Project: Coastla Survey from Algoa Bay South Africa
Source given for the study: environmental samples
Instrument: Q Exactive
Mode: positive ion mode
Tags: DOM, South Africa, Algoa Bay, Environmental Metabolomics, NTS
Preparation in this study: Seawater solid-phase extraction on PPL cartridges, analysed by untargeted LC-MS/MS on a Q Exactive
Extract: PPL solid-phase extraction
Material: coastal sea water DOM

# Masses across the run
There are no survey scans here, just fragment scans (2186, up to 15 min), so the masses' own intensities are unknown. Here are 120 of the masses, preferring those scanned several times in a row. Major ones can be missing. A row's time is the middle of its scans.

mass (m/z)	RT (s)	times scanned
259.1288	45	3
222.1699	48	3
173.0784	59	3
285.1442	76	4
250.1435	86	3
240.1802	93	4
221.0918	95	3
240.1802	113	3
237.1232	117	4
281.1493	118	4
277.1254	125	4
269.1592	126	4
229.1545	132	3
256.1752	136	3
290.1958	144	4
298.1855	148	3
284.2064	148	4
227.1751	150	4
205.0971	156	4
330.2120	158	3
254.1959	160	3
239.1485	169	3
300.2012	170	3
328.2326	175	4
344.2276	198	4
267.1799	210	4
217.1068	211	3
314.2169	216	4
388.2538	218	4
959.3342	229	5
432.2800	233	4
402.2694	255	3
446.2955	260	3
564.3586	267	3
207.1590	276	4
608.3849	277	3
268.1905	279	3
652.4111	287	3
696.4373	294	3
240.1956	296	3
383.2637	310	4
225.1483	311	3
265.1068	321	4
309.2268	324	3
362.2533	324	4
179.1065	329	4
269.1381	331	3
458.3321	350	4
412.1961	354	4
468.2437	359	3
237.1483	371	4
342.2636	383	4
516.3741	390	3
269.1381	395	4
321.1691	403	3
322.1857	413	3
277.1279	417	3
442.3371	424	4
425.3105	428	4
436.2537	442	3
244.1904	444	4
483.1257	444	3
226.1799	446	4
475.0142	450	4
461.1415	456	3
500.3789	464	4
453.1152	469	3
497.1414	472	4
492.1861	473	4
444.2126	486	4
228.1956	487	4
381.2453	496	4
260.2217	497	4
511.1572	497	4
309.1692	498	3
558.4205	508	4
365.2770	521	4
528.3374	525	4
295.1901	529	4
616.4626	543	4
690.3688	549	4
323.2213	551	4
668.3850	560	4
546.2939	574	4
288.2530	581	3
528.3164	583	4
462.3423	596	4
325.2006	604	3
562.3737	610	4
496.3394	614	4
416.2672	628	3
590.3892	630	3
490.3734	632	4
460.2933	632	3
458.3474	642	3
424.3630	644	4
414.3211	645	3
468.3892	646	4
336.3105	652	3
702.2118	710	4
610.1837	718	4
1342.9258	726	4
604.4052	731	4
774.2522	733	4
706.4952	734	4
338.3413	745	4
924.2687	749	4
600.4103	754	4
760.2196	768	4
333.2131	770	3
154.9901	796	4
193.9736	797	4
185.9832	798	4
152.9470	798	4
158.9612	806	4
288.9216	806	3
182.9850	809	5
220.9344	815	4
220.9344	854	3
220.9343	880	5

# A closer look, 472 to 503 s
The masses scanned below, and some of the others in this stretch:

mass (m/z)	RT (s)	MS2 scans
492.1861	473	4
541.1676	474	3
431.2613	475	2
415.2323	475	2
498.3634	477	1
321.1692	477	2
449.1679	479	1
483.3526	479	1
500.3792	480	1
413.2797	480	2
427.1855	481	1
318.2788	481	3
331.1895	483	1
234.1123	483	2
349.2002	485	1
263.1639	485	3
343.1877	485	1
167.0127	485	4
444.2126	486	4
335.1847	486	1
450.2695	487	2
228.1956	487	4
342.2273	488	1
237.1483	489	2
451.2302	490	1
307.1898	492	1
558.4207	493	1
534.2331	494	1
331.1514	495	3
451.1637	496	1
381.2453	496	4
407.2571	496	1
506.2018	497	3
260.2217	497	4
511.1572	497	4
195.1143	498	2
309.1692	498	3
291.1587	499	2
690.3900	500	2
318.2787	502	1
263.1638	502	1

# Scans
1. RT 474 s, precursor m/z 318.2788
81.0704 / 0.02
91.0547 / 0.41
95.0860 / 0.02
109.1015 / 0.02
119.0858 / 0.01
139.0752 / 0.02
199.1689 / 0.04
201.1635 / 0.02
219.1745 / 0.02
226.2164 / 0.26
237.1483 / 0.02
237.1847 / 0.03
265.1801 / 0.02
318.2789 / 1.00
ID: Ion C21H36NO+, likely [M]+ of C21H36NO; structure open. Estimated probability 0.89.
Ranked candidates for C21H36NO [M]+: CC(=O)CCCCCCCCCC[N+](C)(C)Cc1ccccc1 (in silico): 0.18; none of these: 0.82
Annotated peaks: 81.0704 C6H9+; 91.0547 C7H7+; 95.0860 C7H11+; 109.1015 C8H13+; 201.1635 C15H21+; 226.2164 C14H28NO+; 318.2789 C21H36NO+ precursor

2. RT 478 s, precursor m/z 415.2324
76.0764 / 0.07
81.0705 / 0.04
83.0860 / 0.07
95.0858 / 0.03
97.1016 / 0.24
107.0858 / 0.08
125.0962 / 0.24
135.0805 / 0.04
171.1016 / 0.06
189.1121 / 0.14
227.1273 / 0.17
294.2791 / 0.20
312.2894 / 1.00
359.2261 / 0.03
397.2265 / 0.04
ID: Ion C21H35O8+, likely [M+H]+ of C21H34O8; structure open. Much of the strong signal is not assigned to this ion.

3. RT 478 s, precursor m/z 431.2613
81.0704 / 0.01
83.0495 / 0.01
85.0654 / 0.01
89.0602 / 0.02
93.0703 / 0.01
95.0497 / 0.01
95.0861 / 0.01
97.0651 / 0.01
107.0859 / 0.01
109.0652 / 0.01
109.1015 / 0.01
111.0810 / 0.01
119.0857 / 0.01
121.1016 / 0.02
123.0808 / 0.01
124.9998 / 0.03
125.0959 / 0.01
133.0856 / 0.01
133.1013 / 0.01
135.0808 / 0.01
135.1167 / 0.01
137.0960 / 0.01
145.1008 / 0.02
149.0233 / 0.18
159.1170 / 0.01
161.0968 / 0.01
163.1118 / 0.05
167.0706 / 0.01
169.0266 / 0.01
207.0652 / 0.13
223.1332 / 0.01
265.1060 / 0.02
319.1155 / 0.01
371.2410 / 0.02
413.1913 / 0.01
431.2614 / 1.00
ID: Ranked ion formulas (unconfirmed): C20H40NaO8+, score 0.12. Mass differences fit C2H4O2 to 371.2410. Small ions: 163.1118 C11H15O+, 149.0233 C8H5O3+, 121.1016 C9H13+, 119.0857 C9H11+, 109.1015 C8H13+, 107.0859 C8H11+, 95.0861 C7H11+, 95.0497 C6H7O+, 93.0703 C7H9+, 89.0602 C4H9O2+, 81.0704 C6H9+. Commonly read as 149.0233 (phthalate), though other structures fit.

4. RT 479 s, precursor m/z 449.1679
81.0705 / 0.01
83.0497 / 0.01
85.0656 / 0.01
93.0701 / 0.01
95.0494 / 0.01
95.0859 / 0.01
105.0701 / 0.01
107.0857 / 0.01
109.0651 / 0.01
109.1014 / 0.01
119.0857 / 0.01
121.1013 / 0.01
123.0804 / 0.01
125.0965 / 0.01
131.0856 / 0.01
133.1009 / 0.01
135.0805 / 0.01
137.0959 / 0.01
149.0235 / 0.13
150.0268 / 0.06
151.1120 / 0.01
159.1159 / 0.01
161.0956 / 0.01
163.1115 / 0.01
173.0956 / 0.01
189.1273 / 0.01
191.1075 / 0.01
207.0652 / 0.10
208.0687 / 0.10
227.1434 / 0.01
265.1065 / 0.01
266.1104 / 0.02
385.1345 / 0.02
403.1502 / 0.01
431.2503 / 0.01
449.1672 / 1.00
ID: Ion C23H26N2NaO6+, likely [M+Na]+ of C23H26N2O6; structure open. This ion alone may not settle the call. Estimated probability 0.78.
Annotated peaks: 81.0705 C6H9+; 83.0497 C5H7O+; 85.0656 C5H9O+; 93.0701 C7H9+; 95.0494 C6H7O+; 95.0859 C7H11+; 105.0701 C8H9+; 107.0857 C8H11+; 109.0651 C7H9O+; 109.1014 C8H13+; 119.0857 C9H11+; 121.1013 C9H13+; 123.0804 C8H11O+; 125.0965 C8H13O+; 131.0856 C10H11+; 133.1009 C10H13+; 135.0805 C9H11O+; 137.0959 C9H13O+; 149.0235 C8H5O3+; 151.1120 C10H15O+; 161.0956 C11H13O+; 163.1115 C11H15O+; 173.0956 C12H13O+; 189.1273 C13H17O+; 191.1075 C12H15O2+; 207.0652 C11H11O4+; 227.1434 C16H19O+; 266.1104 C21H14+•; 449.1672 C23H26N2NaO6+ precursor

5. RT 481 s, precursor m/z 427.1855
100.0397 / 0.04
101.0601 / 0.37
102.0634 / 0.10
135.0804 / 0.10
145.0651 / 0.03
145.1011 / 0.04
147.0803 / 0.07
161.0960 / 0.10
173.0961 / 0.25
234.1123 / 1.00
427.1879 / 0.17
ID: Appears at about the same time as scan 4, and together they fit one molecule, C23H26N2O6, as [M+Na]+ there and [M+H]+ here. [M+H]+ of C23H26N2O6; best candidate, uncertain: CC(C)(c1ccc(OCC2CNC(=O)O2)cc1)c1ccc(OCC2CNC(=O)O2)cc1. Estimated probability 0.52.
Ranked candidates for C23H26N2O6 [M+H]+: CC(C)(c1ccc(OCC2CNC(=O)O2)cc1)c1ccc(OCC2CNC(=O)O2)cc1: 0.52; CC(C)(c1ccc(OCC2COC(=N)O2)cc1)c1ccc(OCC2COC(=N)O2)cc1 (in silico): 0.03; none of these: 0.45
Annotated peaks: 100.0397 C4H6NO2+; 101.0601 C5H9O2+; 135.0804 C9H11O+; 145.1011 C11H13+; 147.0803 C10H11O+; 161.0960 C11H13O+; 173.0961 C12H13O+; 234.1123 C13H16NO3+; 427.1879 C23H27N2O6+ precursor

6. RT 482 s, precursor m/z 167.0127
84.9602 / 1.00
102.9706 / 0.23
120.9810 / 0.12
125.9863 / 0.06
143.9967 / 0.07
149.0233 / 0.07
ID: Likely inorganic or metal-containing ion. Estimated probability 0.80.

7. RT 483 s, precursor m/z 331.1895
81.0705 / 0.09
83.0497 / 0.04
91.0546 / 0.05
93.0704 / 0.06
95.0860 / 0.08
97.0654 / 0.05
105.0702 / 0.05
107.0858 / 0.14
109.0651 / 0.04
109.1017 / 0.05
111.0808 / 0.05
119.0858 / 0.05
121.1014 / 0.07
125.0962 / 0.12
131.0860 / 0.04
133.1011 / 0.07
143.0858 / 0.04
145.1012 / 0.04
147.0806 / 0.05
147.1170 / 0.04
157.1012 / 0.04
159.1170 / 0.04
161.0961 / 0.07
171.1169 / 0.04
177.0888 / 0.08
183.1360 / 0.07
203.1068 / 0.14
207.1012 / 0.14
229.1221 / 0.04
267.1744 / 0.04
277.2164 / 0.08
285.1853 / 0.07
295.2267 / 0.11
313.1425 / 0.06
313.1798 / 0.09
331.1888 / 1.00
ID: Mass differences fit H2O to 313.1798, CH2O2 to 285.1853, CH2O2 + H2O to 267.1744. Small ions: 171.1169 C13H15+, 161.0961 C11H13O+, 159.1170 C12H15+, 157.1012 C12H13+, 147.1170 C11H15+, 145.1012 C11H13+, 143.0858 C11H11+, 133.1011 C10H13+, 131.0860 C10H11+, 125.0962 C8H13O+, 121.1014 C9H13+, 119.0858 C9H11+, 111.0808 C7H11O+, 109.1017 C8H13+, 109.0651 C7H9O+, 107.0858 C8H11+, 105.0702 C8H9+, 97.0654 C6H9O+, 95.0860 C7H11+, 93.0704 C7H9+, 91.0546 C7H7+, 83.0497 C5H7O+, 81.0705 C6H9+. Commonly read as 91.0546 (benzyl or tropylium), though other structures fit.

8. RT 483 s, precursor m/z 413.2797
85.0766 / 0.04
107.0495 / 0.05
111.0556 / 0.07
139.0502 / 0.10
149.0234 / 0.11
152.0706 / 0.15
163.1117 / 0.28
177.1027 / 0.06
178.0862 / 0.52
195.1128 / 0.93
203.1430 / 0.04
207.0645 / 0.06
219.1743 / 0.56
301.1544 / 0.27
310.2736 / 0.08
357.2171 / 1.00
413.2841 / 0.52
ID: Ranked ion formulas (unconfirmed): C25H37N2O3+, score 0.76. Top candidate: [M+H]+ of C25H36N2O3. Assuming C25H37N2O3+: fragments: 357.2171 C21H29N2O3+, 301.1544 C17H21N2O3+, 219.1743 C15H23O+, 195.1128 C10H15N2O2+, 178.0862 C10H12NO2+, 177.1027 C10H13N2O+, 163.1117 C11H15O+, 152.0706 C8H10NO2+, 149.0234 C8H5O3+, 139.0502 C6H7N2O2+, 111.0556 C5H7N2O+, 107.0495 C7H7O+, 85.0766 C4H9N2+. Mass differences fit C4H8 to 357.2171.

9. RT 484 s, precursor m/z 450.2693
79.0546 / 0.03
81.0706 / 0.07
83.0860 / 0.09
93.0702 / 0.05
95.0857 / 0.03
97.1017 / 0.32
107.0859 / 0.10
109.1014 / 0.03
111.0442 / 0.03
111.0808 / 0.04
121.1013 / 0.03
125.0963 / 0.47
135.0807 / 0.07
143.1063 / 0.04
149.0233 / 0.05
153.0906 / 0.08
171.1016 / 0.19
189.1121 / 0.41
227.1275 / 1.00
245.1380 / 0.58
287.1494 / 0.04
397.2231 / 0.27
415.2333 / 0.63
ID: Tentative composition C21H40NO9+.
Annotated peaks: 81.0706 C6H9+; 83.0860 C6H11+; 93.0702 C7H9+; 97.1017 C7H13+; 107.0859 C8H11+; 125.0963 C8H13O+; 135.0807 C9H11O+; 143.1063 C8H15O2+; 149.0233 C8H5O3+; 153.0906 C9H13O2+; 171.1016 C9H15O3+; 189.1121 C9H17O4+; 227.1275 C12H19O4+; 245.1380 C12H21O5+; 397.2231 C21H33O7+; 415.2333 C21H35O8+

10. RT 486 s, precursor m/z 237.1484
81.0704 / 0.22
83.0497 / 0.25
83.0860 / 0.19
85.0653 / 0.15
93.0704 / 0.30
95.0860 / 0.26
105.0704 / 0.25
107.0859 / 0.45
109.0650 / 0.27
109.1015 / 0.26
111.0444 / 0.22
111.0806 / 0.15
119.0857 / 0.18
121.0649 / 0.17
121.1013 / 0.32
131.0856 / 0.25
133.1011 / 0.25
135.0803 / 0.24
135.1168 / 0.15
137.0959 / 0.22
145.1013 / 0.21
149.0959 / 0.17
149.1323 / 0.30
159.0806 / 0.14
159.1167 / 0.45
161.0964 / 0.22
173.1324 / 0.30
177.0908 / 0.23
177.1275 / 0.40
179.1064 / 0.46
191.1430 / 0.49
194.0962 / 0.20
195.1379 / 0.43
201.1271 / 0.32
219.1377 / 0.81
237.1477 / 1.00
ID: [M+H]+ of C14H20O3; best candidate, uncertain: CC(=O)C=C(C)C12OOC(C=C1C)CC2(C)C. Estimated probability 0.63.
Ranked candidates for C14H20O3 [M+H]+: CC(=O)C=C(C)C12OOC(C=C1C)CC2(C)C: 0.63; CC(=O)C=C(C)C12OC1(C)C1OC1CC2(C)C: 0.09; Appenolide A, CC(=O)CCCCCC=CC1=C(C)C(=O)OC1: 0.03; none of these: 0.25
Annotated peaks: 81.0704 C6H9+; 83.0497 C5H7O+; 83.0860 C6H11+; 85.0653 C5H9O+; 93.0704 C7H9+; 95.0860 C7H11+; 105.0704 C8H9+; 107.0859 C8H11+; 109.0650 C7H9O+; 109.1015 C8H13+; 111.0444 C6H7O2+; 111.0806 C7H11O+; 119.0857 C9H11+; 121.0649 C8H9O+; 121.1013 C9H13+; 131.0856 C10H11+; 133.1011 C10H13+; 135.0803 C9H11O+; 135.1168 C10H15+; 137.0959 C9H13O+; 145.1013 C11H13+; 149.0959 C10H13O+; 149.1323 C11H17+; 159.0806 C11H11O+; 159.1167 C12H15+; 161.0964 C11H13O+; 173.1324 C13H17+; 177.0908 C11H13O2+; 177.1275 C12H17O+; 179.1064 C11H15O2+; 191.1430 C13H19O+; 195.1379 C12H19O2+; 201.1271 C14H17O+; 219.1377 C14H19O2+; 237.1477 C14H21O3+ precursor

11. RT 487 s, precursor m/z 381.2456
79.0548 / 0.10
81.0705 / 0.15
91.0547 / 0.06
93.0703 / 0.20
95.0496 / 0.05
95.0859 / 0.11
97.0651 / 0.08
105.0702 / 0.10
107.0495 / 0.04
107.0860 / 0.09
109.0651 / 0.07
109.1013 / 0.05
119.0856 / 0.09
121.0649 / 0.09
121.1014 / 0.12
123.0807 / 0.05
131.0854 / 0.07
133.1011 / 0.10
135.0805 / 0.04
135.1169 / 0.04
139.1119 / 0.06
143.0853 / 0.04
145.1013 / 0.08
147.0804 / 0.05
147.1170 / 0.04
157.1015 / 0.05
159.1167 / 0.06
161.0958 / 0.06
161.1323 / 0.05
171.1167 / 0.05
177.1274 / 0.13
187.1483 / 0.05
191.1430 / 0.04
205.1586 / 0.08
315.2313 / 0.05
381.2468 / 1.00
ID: Ranked ion formulas (unconfirmed): C22H37O3S+, score 0.51. Assuming C22H37O3S+: fragments: 205.1586 C14H21O+, 191.1430 C13H19O+, 187.1483 C14H19+, 177.1274 C12H17O+, 171.1167 C13H15+, 161.1323 C12H17+, 161.0958 C11H13O+, 159.1167 C12H15+, 157.1015 C12H13+, 147.1170 C11H15+, 147.0804 C10H11O+, 145.1013 C11H13+, 143.0853 C11H11+, 139.1119 C9H15O+, 135.1169 C10H15+, 135.0805 C9H11O+, 133.1011 C10H13+, 131.0854 C10H11+, 123.0807 C8H11O+, 121.1014 C9H13+, 121.0649 C8H9O+, 119.0856 C9H11+, 109.1013 C8H13+, 109.0651 C7H9O+, 107.0860 C8H11+, 107.0495 C7H7O+, 105.0702 C8H9+, 97.0651 C6H9O+, 95.0859 C7H11+, 95.0496 C6H7O+, 93.0703 C7H9+, 91.0547 C7H7+, 81.0705 C6H9+, 79.0548 C6H7+.

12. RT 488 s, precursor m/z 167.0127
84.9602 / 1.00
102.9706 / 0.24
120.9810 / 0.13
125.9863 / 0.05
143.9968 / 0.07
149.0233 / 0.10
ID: Likely inorganic or metal-containing ion. A better scan would help confirm this. Estimated probability 0.78.

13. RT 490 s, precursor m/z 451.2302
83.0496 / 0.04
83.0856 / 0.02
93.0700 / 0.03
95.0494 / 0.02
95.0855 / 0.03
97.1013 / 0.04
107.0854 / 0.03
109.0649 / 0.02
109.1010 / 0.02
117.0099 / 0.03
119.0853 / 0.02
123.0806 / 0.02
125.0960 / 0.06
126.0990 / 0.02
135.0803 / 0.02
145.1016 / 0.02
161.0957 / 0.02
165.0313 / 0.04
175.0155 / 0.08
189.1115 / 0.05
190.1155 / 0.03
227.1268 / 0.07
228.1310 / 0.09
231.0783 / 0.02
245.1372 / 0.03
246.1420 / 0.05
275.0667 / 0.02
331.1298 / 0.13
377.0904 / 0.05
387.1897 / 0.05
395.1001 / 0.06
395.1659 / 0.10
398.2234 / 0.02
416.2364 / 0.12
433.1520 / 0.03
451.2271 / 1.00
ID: Small ions: 145.1016 C11H13+, 135.0803 C9H11O+, 125.0960 C8H13O+, 123.0806 C8H11O+, 119.0853 C9H11+, 109.1010 C8H13+, 109.0649 C7H9O+, 107.0854 C8H11+, 97.1013 C7H13+, 95.0855 C7H11+, 95.0494 C6H7O+, 93.0700 C7H9+, 83.0856 C6H11+, 83.0496 C5H7O+.

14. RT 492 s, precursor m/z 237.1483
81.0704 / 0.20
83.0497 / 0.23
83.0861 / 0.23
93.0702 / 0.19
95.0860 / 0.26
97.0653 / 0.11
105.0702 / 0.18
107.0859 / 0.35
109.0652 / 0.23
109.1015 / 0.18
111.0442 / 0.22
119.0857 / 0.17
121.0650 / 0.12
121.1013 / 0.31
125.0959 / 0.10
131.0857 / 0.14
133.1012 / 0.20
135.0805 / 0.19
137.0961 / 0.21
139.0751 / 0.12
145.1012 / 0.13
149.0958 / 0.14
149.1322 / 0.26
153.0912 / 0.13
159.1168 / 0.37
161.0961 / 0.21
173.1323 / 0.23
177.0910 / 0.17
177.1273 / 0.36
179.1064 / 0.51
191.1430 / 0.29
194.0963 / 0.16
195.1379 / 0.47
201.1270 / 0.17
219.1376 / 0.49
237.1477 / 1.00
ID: Ion C14H21O3+, likely [M+H]+ of C14H20O3; structure open. Estimated probability 0.77.
Annotated peaks: 81.0704 C6H9+; 83.0497 C5H7O+; 83.0861 C6H11+; 93.0702 C7H9+; 95.0860 C7H11+; 97.0653 C6H9O+; 105.0702 C8H9+; 107.0859 C8H11+; 109.0652 C7H9O+; 109.1015 C8H13+; 111.0442 C6H7O2+; 119.0857 C9H11+; 121.0650 C8H9O+; 121.1013 C9H13+; 125.0959 C8H13O+; 131.0857 C10H11+; 133.1012 C10H13+; 135.0805 C9H11O+; 137.0961 C9H13O+; 139.0751 C8H11O2+; 145.1012 C11H13+; 149.0958 C10H13O+; 149.1322 C11H17+; 153.0912 C9H13O2+; 159.1168 C12H15+; 161.0961 C11H13O+; 173.1323 C13H17+; 177.0910 C11H13O2+; 177.1273 C12H17O+; 179.1064 C11H15O2+; 191.1430 C13H19O+; 195.1379 C12H19O2+; 201.1270 C14H17O+; 219.1376 C14H19O2+; 237.1477 C14H21O3+ precursor

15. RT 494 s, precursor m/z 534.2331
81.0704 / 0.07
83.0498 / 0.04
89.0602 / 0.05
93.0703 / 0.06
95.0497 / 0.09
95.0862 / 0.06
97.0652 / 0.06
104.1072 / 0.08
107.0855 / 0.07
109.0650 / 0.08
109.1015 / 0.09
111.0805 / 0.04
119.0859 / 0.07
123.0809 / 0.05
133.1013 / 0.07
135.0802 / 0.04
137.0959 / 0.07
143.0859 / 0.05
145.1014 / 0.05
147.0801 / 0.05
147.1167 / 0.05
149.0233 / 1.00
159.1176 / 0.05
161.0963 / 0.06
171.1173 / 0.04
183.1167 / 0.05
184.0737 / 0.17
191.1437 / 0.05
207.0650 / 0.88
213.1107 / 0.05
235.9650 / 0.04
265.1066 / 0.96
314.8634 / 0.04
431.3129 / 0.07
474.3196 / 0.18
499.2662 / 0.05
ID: Small ions: 159.1176 C12H15+, 149.0233 C8H5O3+, 145.1014 C11H13+, 143.0859 C11H11+, 137.0959 C9H13O+, 133.1013 C10H13+, 119.0859 C9H11+, 109.1015 C8H13+, 109.0650 C7H9O+, 107.0855 C8H11+, 104.1072 C5H14NO+, 97.0652 C6H9O+, 95.0862 C7H11+, 95.0497 C6H7O+, 93.0703 C7H9+, 81.0704 C6H9+. Commonly read as 149.0233 (phthalate), though other structures fit.

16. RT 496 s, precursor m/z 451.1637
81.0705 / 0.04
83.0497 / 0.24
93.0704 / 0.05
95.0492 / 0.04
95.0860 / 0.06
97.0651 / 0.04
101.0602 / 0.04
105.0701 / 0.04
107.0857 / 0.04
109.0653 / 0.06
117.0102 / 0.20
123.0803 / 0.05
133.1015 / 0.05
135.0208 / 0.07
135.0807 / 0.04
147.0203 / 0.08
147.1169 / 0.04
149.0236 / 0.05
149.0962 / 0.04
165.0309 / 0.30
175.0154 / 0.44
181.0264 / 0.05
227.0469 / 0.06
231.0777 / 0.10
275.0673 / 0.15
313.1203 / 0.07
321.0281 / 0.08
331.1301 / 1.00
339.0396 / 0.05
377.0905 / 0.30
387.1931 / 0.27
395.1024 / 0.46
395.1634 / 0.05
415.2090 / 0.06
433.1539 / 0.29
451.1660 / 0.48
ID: Tentative composition C19H33O8P2+. Estimated probability 0.61.
Annotated peaks: 83.0497 C5H7O+; 93.0704 C7H9+; 95.0492 C6H7O+; 95.0860 C7H11+; 105.0701 C8H9+; 107.0857 C8H11+; 109.0653 C7H9O+; 123.0803 C8H11O+; 133.1015 C10H13+; 135.0208 C4H8O3P+; 147.0203 C5H8O3P+; 147.1169 C11H15+; 149.0236 C8H5O3+; 165.0309 C5H10O4P+; 175.0154 C6H8O4P+; 181.0264 C5H10O5P+; 227.0469 C10H12O4P+; 231.0777 C10H16O4P+; 313.1203 C15H22O5P+; 339.0396 C11H17O8P2+; 395.1024 C15H25O8P2+; 433.1539 C19H31O7P2+; 451.1660 C19H33O8P2+ precursor

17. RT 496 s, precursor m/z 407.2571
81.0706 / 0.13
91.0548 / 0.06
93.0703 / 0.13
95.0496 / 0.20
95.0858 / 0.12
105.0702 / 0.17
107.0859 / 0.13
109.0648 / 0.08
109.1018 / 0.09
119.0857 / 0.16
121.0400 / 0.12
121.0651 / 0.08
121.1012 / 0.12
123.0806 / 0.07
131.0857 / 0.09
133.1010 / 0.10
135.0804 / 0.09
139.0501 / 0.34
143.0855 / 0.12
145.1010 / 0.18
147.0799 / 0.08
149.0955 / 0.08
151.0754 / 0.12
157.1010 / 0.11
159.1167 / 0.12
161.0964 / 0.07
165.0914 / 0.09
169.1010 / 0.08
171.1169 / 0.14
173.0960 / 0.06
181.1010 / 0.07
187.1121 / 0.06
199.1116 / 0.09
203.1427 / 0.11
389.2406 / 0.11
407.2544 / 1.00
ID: Ranked ion formulas (unconfirmed): C19H39N2O5S+, score 0.11. Small ions: 173.0960 C12H13O+, 171.1169 C13H15+, 169.1010 C13H13+, 165.0914 C10H13O2+, 159.1167 C12H15+, 157.1010 C12H13+, 145.1010 C11H13+, 143.0855 C11H11+, 139.0501 C6H7N2O2+, 135.0804 C9H11O+, 133.1010 C10H13+, 131.0857 C10H11+, 123.0806 C8H11O+, 121.1012 C9H13+, 121.0651 C8H9O+, 119.0857 C9H11+, 109.1018 C8H13+, 109.0648 C7H9O+, 107.0859 C8H11+, 105.0702 C8H9+, 95.0858 C7H11+, 95.0496 C6H7O+, 93.0703 C7H9+, 91.0548 C7H7+. Commonly read as 91.0548 (benzyl or tropylium), though other structures fit.

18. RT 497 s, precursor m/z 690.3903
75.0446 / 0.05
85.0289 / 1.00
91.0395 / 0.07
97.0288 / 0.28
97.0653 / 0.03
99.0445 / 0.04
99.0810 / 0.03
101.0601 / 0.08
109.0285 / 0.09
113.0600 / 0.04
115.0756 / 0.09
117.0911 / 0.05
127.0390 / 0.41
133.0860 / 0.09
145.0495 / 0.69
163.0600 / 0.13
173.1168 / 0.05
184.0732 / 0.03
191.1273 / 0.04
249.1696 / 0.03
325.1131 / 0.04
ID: Tentatively CCCCCCCCCCCCOC1OC(CO)C(OC2OC(CO)C(OC3OC(CO)C(O)C(O)C3O)C(O)C2O)C(O)C1O or a related isomer (C30H56O16, [M+NH4]+). Estimated probability 0.52.
Ranked candidates for C30H56O16 [M+NH4]+: CCCCCCCCCCCCOC1OC(CO)C(OC2OC(CO)C(OC3OC(CO)C(O)C(O)C3O)C(O)C2O)C(O)C1O: 0.19; CCCCCCCCCCCCOC1OC(CO)C(O)C(OC2OC(CO)C(O)C(OC3OC(CO)C(O)C(O)C3O)C2O)C1O: 0.06; none of these: 0.75
Annotated peaks: 75.0446 C3H7O2+; 85.0289 C4H5O2+; 91.0395 C3H7O3+; 97.0288 C5H5O2+; 101.0601 C5H9O2+; 109.0285 C6H5O2+; 115.0756 C6H11O2+; 117.0911 C6H13O2+; 127.0390 C6H7O3+; 133.0860 C6H13O3+; 145.0495 C6H9O4+; 163.0600 C6H11O5+; 173.1168 C9H17O3+; 191.1273 C9H19O4+

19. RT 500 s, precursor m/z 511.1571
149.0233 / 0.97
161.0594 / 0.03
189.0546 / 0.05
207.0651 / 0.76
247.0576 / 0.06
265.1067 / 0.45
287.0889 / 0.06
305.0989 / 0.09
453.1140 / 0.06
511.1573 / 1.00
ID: Tentatively CC(O)COC(=O)c1ccc(C(=O)OCC(C)OC(=O)c2ccc(C(=O)OCC(C)O)cc2)cc1 or a related isomer (C25H28O10, [M+Na]+). Estimated probability 0.50.
Ranked candidates for C25H28O10 [M+Na]+: CC(O)COC(=O)c1ccc(C(=O)OCC(C)OC(=O)c2ccc(C(=O)OCC(C)O)cc2)cc1: 0.25; CC(O)COC(=O)c1ccccc1C(=O)OCC(C)OC(=O)c1ccccc1C(=O)OCC(C)O (in silico): 0.06; none of these: 0.69
Annotated peaks: 149.0233 C8H5O3+; 189.0546 C11H9O3+; 207.0651 C11H11O4+; 247.0576 C11H12NaO5+; 265.1067 C14H17O5+; 287.0889 C14H16NaO5+; 511.1573 C25H28NaO10+ precursor

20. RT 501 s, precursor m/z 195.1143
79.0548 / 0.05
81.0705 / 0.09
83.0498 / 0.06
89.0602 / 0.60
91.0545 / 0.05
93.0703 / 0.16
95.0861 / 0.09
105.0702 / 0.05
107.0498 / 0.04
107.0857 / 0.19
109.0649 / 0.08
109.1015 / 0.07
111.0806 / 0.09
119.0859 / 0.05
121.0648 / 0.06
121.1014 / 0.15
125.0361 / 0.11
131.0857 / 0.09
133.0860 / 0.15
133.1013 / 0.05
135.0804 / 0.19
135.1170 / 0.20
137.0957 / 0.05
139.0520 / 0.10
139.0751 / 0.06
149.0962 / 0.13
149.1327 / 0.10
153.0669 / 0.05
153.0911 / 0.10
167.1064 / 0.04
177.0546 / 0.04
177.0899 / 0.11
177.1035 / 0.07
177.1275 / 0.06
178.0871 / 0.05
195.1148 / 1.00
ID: Tentative composition C8H20O3P+. This spectrum alone may not be enough to confirm it.

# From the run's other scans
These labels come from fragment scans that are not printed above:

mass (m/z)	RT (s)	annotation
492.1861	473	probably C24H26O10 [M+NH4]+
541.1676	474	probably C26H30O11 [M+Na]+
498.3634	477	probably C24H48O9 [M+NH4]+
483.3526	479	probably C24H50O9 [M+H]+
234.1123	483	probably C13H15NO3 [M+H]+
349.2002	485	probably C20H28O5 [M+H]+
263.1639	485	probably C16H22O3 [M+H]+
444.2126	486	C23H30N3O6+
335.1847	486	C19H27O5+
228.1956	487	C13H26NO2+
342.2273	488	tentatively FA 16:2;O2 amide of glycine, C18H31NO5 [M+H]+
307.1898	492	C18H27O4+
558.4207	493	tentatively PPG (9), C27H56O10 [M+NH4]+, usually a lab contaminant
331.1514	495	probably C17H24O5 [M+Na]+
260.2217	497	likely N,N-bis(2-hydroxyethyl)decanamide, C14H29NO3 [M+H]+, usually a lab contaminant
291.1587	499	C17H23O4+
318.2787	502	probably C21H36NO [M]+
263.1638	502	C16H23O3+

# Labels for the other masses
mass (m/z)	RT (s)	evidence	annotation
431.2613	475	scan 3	unassigned
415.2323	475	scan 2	probably C21H34O8 [M+H]+ (the spectrum may be mixed)
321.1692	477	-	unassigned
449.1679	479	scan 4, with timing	probably [M+Na]+ of the molecule that gives 427.1855 (C23H26N2O6), usually a lab contaminant
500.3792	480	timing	probably [M+NH4]+ of the molecule that gives 483.3526 (C24H50O9)
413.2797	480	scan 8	unassigned
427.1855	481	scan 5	tentatively CC(C)(c1ccc(OCC2CNC(=O)O2)cc1)c1ccc(OCC2CNC(=O)O2)cc1, C23H26N2O6 [M+H]+, usually a lab contaminant
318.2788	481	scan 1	probably C21H36NO [M]+
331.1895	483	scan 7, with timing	probably [M+H-H2O]+ of the molecule that gives 349.2002 (C20H28O5)
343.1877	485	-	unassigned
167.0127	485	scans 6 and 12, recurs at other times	probably an inorganic or metal-containing ion (perhaps background, or a peak's tail)
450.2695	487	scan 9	tentatively C21H40NO9+
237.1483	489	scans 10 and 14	tentatively CC(=O)C=C(C)C12OOC(C=C1C)CC2(C)C, C14H20O3 [M+H]+
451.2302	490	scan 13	unassigned
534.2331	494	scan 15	unassigned
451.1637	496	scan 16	tentatively C19H33O8P2+
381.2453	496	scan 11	unassigned
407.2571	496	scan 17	unassigned
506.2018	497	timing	probably [M+NH4]+ of the molecule that gives 511.1572 (C25H28O10), usually a lab contaminant
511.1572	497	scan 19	tentatively CC(O)COC(=O)c1ccc(C(=O)OCC(C)OC(=O)c2ccc(C(=O)OCC(C)O)cc2)cc1 or an isomer, C25H28O10 [M+Na]+, usually a lab contaminant
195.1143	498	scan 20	tentatively C8H20O3P+
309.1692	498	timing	probably [M+H]+ of the molecule that gives 331.1514 (C17H24O5)
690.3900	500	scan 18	tentatively CCCCCCCCCCCCOC1OC(CO)C(OC2OC(CO)C(OC3OC(CO)C(O)C(O)C3O)C(O)C2O)C(O)C1O or an isomer, C30H56O16 [M+NH4]+, usually a lab contaminant

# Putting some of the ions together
- At 479 s, 2 masses probably come from one molecule, C24H50O9: 483.3526 [M+H]+ and 500.3792 [M+NH4]+.
- At 481 s, 2 masses probably come from one molecule, tentatively CC(C)(c1ccc(OCC2CNC(=O)O2)cc1)c1ccc(OCC2CNC(=O)O2)cc1 (C23H26N2O6), usually a lab contaminant: 427.1855 [M+H]+ and 449.1679 [M+Na]+.
- At 485 s, 2 masses probably come from one molecule, C20H28O5: 349.2002 [M+H]+ and 331.1895 [M+H-H2O]+.
- At 495 s, 2 masses probably come from one molecule, C17H24O5: 331.1514 [M+Na]+ and 309.1692 [M+H]+.
- At 497 s, 2 masses probably come from one molecule, tentatively CC(O)COC(=O)c1ccc(C(=O)OCC(C)OC(=O)c2ccc(C(=O)OCC(C)O)cc2)cc1 or an isomer (C25H28O10), usually a lab contaminant: 511.1572 [M+Na]+ and 506.2018 [M+NH4]+.